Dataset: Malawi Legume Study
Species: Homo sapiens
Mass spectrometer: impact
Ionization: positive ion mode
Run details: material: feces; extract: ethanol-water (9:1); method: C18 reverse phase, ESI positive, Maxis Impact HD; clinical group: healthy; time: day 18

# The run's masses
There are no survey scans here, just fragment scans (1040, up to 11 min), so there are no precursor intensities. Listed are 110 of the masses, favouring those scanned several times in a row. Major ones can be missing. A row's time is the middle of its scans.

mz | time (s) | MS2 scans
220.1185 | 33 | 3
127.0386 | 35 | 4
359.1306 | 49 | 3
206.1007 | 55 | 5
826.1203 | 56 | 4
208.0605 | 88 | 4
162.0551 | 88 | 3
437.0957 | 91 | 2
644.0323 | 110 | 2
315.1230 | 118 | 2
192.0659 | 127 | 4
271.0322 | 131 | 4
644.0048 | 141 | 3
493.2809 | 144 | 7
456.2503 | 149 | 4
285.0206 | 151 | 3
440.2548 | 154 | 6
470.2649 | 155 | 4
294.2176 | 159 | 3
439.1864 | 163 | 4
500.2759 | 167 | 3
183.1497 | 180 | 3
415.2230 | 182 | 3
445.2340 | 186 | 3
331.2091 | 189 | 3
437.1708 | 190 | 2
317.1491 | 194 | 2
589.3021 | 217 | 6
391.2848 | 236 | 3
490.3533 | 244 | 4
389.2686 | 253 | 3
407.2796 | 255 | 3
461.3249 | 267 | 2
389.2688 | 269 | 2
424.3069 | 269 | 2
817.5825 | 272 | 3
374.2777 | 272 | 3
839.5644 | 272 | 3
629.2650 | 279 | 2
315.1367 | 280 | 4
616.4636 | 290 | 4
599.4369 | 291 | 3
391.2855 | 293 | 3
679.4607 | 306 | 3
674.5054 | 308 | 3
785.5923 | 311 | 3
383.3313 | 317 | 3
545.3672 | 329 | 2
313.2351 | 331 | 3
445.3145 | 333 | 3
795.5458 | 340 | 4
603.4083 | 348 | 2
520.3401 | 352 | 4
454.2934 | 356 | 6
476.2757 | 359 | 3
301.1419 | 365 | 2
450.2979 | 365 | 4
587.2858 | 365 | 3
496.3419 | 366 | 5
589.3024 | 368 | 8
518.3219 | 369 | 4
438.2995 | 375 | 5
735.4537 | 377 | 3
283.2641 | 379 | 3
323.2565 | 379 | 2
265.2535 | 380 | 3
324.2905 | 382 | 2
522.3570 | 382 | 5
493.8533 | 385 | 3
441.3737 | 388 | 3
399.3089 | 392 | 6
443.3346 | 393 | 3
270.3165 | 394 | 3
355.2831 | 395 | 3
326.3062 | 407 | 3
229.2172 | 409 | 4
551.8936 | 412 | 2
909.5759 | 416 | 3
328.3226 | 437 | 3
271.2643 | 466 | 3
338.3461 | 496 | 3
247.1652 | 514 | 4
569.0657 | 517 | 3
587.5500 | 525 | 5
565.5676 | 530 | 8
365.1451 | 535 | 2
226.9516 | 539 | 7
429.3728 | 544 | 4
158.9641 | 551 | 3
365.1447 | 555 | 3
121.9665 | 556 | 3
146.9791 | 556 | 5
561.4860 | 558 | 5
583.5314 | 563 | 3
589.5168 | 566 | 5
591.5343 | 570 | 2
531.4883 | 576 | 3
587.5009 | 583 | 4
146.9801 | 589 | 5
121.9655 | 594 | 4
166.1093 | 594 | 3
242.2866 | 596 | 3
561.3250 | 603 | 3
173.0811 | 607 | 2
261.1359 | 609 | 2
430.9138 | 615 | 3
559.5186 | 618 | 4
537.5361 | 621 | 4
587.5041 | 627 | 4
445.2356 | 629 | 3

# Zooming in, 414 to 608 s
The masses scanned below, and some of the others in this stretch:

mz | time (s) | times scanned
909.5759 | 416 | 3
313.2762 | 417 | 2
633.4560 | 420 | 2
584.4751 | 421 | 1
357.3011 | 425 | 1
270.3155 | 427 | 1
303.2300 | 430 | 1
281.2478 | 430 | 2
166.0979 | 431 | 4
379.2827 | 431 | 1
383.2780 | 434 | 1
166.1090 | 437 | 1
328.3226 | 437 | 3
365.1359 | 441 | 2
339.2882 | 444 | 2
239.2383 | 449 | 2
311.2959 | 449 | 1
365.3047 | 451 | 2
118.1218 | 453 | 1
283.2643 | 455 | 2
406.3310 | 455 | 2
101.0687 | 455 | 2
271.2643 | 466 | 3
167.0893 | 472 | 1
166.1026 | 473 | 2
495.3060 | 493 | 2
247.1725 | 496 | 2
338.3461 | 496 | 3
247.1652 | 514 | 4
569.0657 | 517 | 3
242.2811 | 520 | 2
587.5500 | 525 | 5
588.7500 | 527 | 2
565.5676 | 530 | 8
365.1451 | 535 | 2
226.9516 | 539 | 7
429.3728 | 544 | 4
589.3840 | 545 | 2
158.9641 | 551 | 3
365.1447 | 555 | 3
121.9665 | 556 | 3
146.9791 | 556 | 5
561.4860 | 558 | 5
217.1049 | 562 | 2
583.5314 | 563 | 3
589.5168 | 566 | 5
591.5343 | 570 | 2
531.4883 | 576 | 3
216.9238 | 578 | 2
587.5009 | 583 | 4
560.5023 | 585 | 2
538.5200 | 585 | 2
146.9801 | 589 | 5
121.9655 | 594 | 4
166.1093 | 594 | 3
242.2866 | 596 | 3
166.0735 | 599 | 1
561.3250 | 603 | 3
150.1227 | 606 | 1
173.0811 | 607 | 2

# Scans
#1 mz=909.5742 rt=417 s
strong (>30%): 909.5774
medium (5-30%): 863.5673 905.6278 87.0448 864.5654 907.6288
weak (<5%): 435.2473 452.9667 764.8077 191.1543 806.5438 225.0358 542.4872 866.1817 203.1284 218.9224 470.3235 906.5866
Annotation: Precursor loses CH2O2 to 863.5673. Fragments with one fitting formula: 87.0448 C4H7O2+. No confident formula. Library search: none.

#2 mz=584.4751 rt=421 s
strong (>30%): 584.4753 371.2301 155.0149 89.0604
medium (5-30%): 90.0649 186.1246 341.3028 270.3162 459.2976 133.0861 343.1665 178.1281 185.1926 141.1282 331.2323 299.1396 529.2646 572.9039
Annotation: Tentative composition C30H66NO9+.

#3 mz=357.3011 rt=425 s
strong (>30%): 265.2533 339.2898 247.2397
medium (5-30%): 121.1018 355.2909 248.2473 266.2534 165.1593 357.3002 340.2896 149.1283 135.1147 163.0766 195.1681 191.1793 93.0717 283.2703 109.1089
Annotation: A weak lead: MG 18:1, C21H40O4, [M+H]+. Estimated probability 0.58.
Fragment ions:
  m/z 357.3002 C21H41O4+ precursor
  m/z 339.2898 C21H39O3+ (loss of H2O)
  m/z 265.2533 C18H33O+ (loss of C3H8O3)
  m/z 191.1793 C14H23+
  m/z 121.1018 C9H13+

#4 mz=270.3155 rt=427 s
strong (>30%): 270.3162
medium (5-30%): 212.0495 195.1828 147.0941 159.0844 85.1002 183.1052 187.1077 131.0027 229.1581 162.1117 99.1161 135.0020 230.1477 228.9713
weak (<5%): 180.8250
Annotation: Tentative composition C18H40N+.

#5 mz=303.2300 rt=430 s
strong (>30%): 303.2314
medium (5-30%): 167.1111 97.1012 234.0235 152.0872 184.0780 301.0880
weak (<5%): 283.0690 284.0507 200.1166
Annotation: Tentative composition C20H31O2+. A better scan would help confirm this.

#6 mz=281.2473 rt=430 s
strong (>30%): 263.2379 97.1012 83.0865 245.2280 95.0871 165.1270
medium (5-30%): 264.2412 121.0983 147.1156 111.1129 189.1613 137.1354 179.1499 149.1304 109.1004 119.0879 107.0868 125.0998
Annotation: Ion C18H33O2+, likely [M+H]+ of C18H32O2; structure open. Estimated probability 0.81. Class: Fatty Acyls.
Fragment ions:
  m/z 263.2379 C18H31O+ (loss of H2O)
  m/z 245.2280 C18H29+ (loss of 2 H2O)
  m/z 165.1270 C11H17O+
  m/z 147.1156 C11H15+
  m/z 109.1004 C8H13+
  m/z 107.0868 C8H11+
  m/z 97.1012 C7H13+
  m/z 83.0865 C6H11+

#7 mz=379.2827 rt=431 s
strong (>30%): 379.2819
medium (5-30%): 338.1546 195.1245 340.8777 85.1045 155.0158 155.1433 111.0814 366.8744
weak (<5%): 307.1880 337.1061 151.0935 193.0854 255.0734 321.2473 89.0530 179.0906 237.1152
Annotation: Tentative composition C23H39O4+. A better scan would help confirm this.

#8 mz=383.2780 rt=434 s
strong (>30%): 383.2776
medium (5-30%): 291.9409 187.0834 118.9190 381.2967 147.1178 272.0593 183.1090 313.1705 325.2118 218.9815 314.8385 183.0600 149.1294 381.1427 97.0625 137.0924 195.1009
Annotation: Tentative composition C22H39O5+. A better scan would help confirm this.

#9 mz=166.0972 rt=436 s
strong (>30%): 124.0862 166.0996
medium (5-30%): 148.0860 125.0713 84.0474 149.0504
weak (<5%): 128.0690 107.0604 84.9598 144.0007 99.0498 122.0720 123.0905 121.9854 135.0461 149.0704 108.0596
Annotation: Precursor loses H2O to 148.0860, C2H2O to 124.0862. Formula candidates: C8H12N3O+ 0.94. The first would be C8H11N3O as [M+H]+. Under C8H12N3O+: assigned ions: 148.0860 C8H10N3+, 125.0713 C6H9N2O+, 124.0862 C6H10N3+, 107.0604 C6H7N2+. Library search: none.

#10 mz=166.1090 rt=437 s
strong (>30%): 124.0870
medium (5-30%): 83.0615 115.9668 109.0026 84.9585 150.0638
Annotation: Ion C7H12N5+, likely [M+H]+ of C7H11N5; structure open. Estimated probability 0.84.
Fragment ions:
  m/z 124.0870 C6H10N3+ (loss of CH2N2)
  m/z 83.0615 C4H7N2+ (loss of C3H5N3)
Ranked candidates for C7H11N5 [M+H]+:
  11% 2-(4,6-dimethylpyrimidin-2-yl)guanidine, Cc1cc(C)nc(N=C(N)N)n1
  5% 2-(2,6-dimethylpyrimidin-4-yl)guanidine, Cc1cc(N=C(N)N)nc(C)n1
  3% 2,3-dimethyl-1H-imidazo[1,2-c]imidazole-5,7-diamine, Cc1[nH]c2c(N)nc(N)n2c1C
  81% other

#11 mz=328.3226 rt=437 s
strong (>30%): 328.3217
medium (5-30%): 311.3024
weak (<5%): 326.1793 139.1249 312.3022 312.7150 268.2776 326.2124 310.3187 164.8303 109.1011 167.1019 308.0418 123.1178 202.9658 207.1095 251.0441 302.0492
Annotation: Composition C20H42NO2+; not identified further. A better scan would help confirm this.

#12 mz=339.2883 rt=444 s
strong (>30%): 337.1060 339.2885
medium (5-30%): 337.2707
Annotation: Tentative composition C21H39O3+. A better scan would help confirm this. Some main peaks are unassigned, so the spectrum may be mixed.

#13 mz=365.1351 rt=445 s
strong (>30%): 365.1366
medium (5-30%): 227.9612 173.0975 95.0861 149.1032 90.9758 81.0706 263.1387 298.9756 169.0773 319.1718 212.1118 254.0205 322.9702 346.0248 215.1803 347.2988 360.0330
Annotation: Tentative composition C20H22NaO5+. This ion alone may not settle the call.

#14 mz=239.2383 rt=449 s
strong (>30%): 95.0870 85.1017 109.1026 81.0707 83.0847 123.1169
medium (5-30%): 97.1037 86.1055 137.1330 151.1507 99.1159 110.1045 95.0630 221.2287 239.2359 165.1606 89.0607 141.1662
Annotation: Composition C16H31O+; not identified further. A better scan would help confirm this.

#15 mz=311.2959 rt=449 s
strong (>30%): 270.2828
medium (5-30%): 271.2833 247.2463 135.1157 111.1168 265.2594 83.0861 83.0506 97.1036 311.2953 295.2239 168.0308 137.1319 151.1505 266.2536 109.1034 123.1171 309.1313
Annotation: Tentative composition C20H39O2+. Some main peaks are unassigned, so the spectrum may be mixed.

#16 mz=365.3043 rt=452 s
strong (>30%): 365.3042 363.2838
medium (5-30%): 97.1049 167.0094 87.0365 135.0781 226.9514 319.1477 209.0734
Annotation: Tentative composition C23H41O3+. A better scan would help confirm this.

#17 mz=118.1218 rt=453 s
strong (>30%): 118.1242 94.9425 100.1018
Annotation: Tentative composition C6H16NO+. A better scan would help confirm this.

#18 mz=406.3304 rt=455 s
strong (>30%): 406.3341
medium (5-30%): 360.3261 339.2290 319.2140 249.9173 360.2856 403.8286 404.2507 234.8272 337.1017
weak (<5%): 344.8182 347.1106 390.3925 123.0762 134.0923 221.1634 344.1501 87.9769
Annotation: Tentative composition C25H44NO3+.

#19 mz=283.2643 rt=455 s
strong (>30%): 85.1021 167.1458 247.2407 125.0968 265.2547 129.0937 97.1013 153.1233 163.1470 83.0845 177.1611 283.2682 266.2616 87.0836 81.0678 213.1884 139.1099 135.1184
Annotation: Precursor loses H2O to 265.2547. Fragments with one fitting formula: 125.0968 C8H13O+, 97.1013 C7H13+, 85.1021 C6H13+, 83.0845 C6H11+. No confident formula. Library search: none.

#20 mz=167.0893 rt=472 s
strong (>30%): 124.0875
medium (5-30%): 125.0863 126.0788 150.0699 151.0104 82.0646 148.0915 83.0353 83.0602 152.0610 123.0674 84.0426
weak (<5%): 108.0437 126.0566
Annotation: Tentative composition C9H12NO2+. What was isolated is the M+1 isotope of that ion. Estimated probability 0.86.

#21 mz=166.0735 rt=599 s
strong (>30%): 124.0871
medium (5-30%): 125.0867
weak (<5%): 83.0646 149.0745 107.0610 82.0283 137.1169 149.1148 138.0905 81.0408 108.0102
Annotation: Tentative composition C6H8N5O+. A better scan would help confirm this.

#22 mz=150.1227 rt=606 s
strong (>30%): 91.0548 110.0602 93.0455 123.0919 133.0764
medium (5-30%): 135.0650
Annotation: No confident formula. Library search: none.

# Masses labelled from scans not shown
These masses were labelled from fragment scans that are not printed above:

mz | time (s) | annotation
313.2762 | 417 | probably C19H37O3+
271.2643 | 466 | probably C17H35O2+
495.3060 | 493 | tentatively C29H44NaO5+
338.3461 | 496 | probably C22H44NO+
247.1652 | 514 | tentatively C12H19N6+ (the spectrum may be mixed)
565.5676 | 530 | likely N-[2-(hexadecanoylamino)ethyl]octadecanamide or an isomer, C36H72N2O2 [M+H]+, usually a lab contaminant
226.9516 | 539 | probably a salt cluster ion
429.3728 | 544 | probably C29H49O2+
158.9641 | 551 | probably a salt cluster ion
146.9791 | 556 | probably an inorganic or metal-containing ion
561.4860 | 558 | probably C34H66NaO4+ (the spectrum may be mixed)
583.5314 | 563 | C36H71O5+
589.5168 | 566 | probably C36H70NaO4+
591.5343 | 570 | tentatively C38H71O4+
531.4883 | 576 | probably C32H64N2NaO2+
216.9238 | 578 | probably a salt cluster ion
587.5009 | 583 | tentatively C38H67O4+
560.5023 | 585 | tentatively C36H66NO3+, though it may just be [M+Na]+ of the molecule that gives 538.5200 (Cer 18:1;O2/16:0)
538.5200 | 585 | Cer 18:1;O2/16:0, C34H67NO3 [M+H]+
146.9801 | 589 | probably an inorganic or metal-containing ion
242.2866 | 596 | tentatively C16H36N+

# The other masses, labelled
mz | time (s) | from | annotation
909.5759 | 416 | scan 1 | not assigned
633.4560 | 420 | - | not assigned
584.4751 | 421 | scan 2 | tentatively C30H66NO9+
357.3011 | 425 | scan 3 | tentatively MG 18:1, C21H40O4 [M+H]+
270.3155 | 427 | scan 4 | tentatively C18H40N+
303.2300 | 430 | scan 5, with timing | tentatively C20H31O2+, though it may just be [M+Na]+ of the molecule that gives 281.2478 (C18H32O2)
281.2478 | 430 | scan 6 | probably C18H32O2 [M+H]+
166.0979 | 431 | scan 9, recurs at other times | not assigned (perhaps background, or a peak's tail)
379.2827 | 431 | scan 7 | tentatively C23H39O4+
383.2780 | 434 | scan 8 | tentatively C22H39O5+
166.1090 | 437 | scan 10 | probably C7H11N5 [M+H]+
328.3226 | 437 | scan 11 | probably C20H42NO2+
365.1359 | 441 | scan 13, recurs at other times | tentatively C20H22NaO5+ (perhaps background, or a peak's tail)
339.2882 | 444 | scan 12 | tentatively C21H39O3+ (the spectrum may be mixed)
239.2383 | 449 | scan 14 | probably C16H31O+
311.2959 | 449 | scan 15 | tentatively C20H39O2+ (the spectrum may be mixed)
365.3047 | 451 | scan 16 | tentatively C23H41O3+
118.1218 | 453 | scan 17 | tentatively C6H16NO+
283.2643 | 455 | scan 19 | not assigned
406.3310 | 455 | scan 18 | tentatively C25H44NO3+
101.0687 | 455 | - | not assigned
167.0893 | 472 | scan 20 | perhaps an isotope peak of C9H12NO2+
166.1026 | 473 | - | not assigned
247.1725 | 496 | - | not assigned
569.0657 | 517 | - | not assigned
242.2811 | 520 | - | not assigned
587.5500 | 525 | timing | probably [M+Na]+ of the molecule that gives 565.5676 (likely N-[2-(hexadecanoylamino)ethyl]octadecanamide or an isomer), usually a lab contaminant
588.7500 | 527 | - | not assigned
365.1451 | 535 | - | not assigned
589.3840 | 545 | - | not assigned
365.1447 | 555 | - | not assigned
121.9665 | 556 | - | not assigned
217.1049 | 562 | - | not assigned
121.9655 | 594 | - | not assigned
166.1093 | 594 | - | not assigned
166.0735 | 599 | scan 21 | tentatively C6H8N5O+
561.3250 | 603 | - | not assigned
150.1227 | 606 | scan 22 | not assigned
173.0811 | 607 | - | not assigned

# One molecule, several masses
- At 530 s, 2 masses probably come from one molecule, likely N-[2-(hexadecanoylamino)ethyl]octadecanamide or an isomer (C36H72N2O2), usually a lab contaminant: 565.5676 [M+H]+ and 587.5500 [M+Na]+.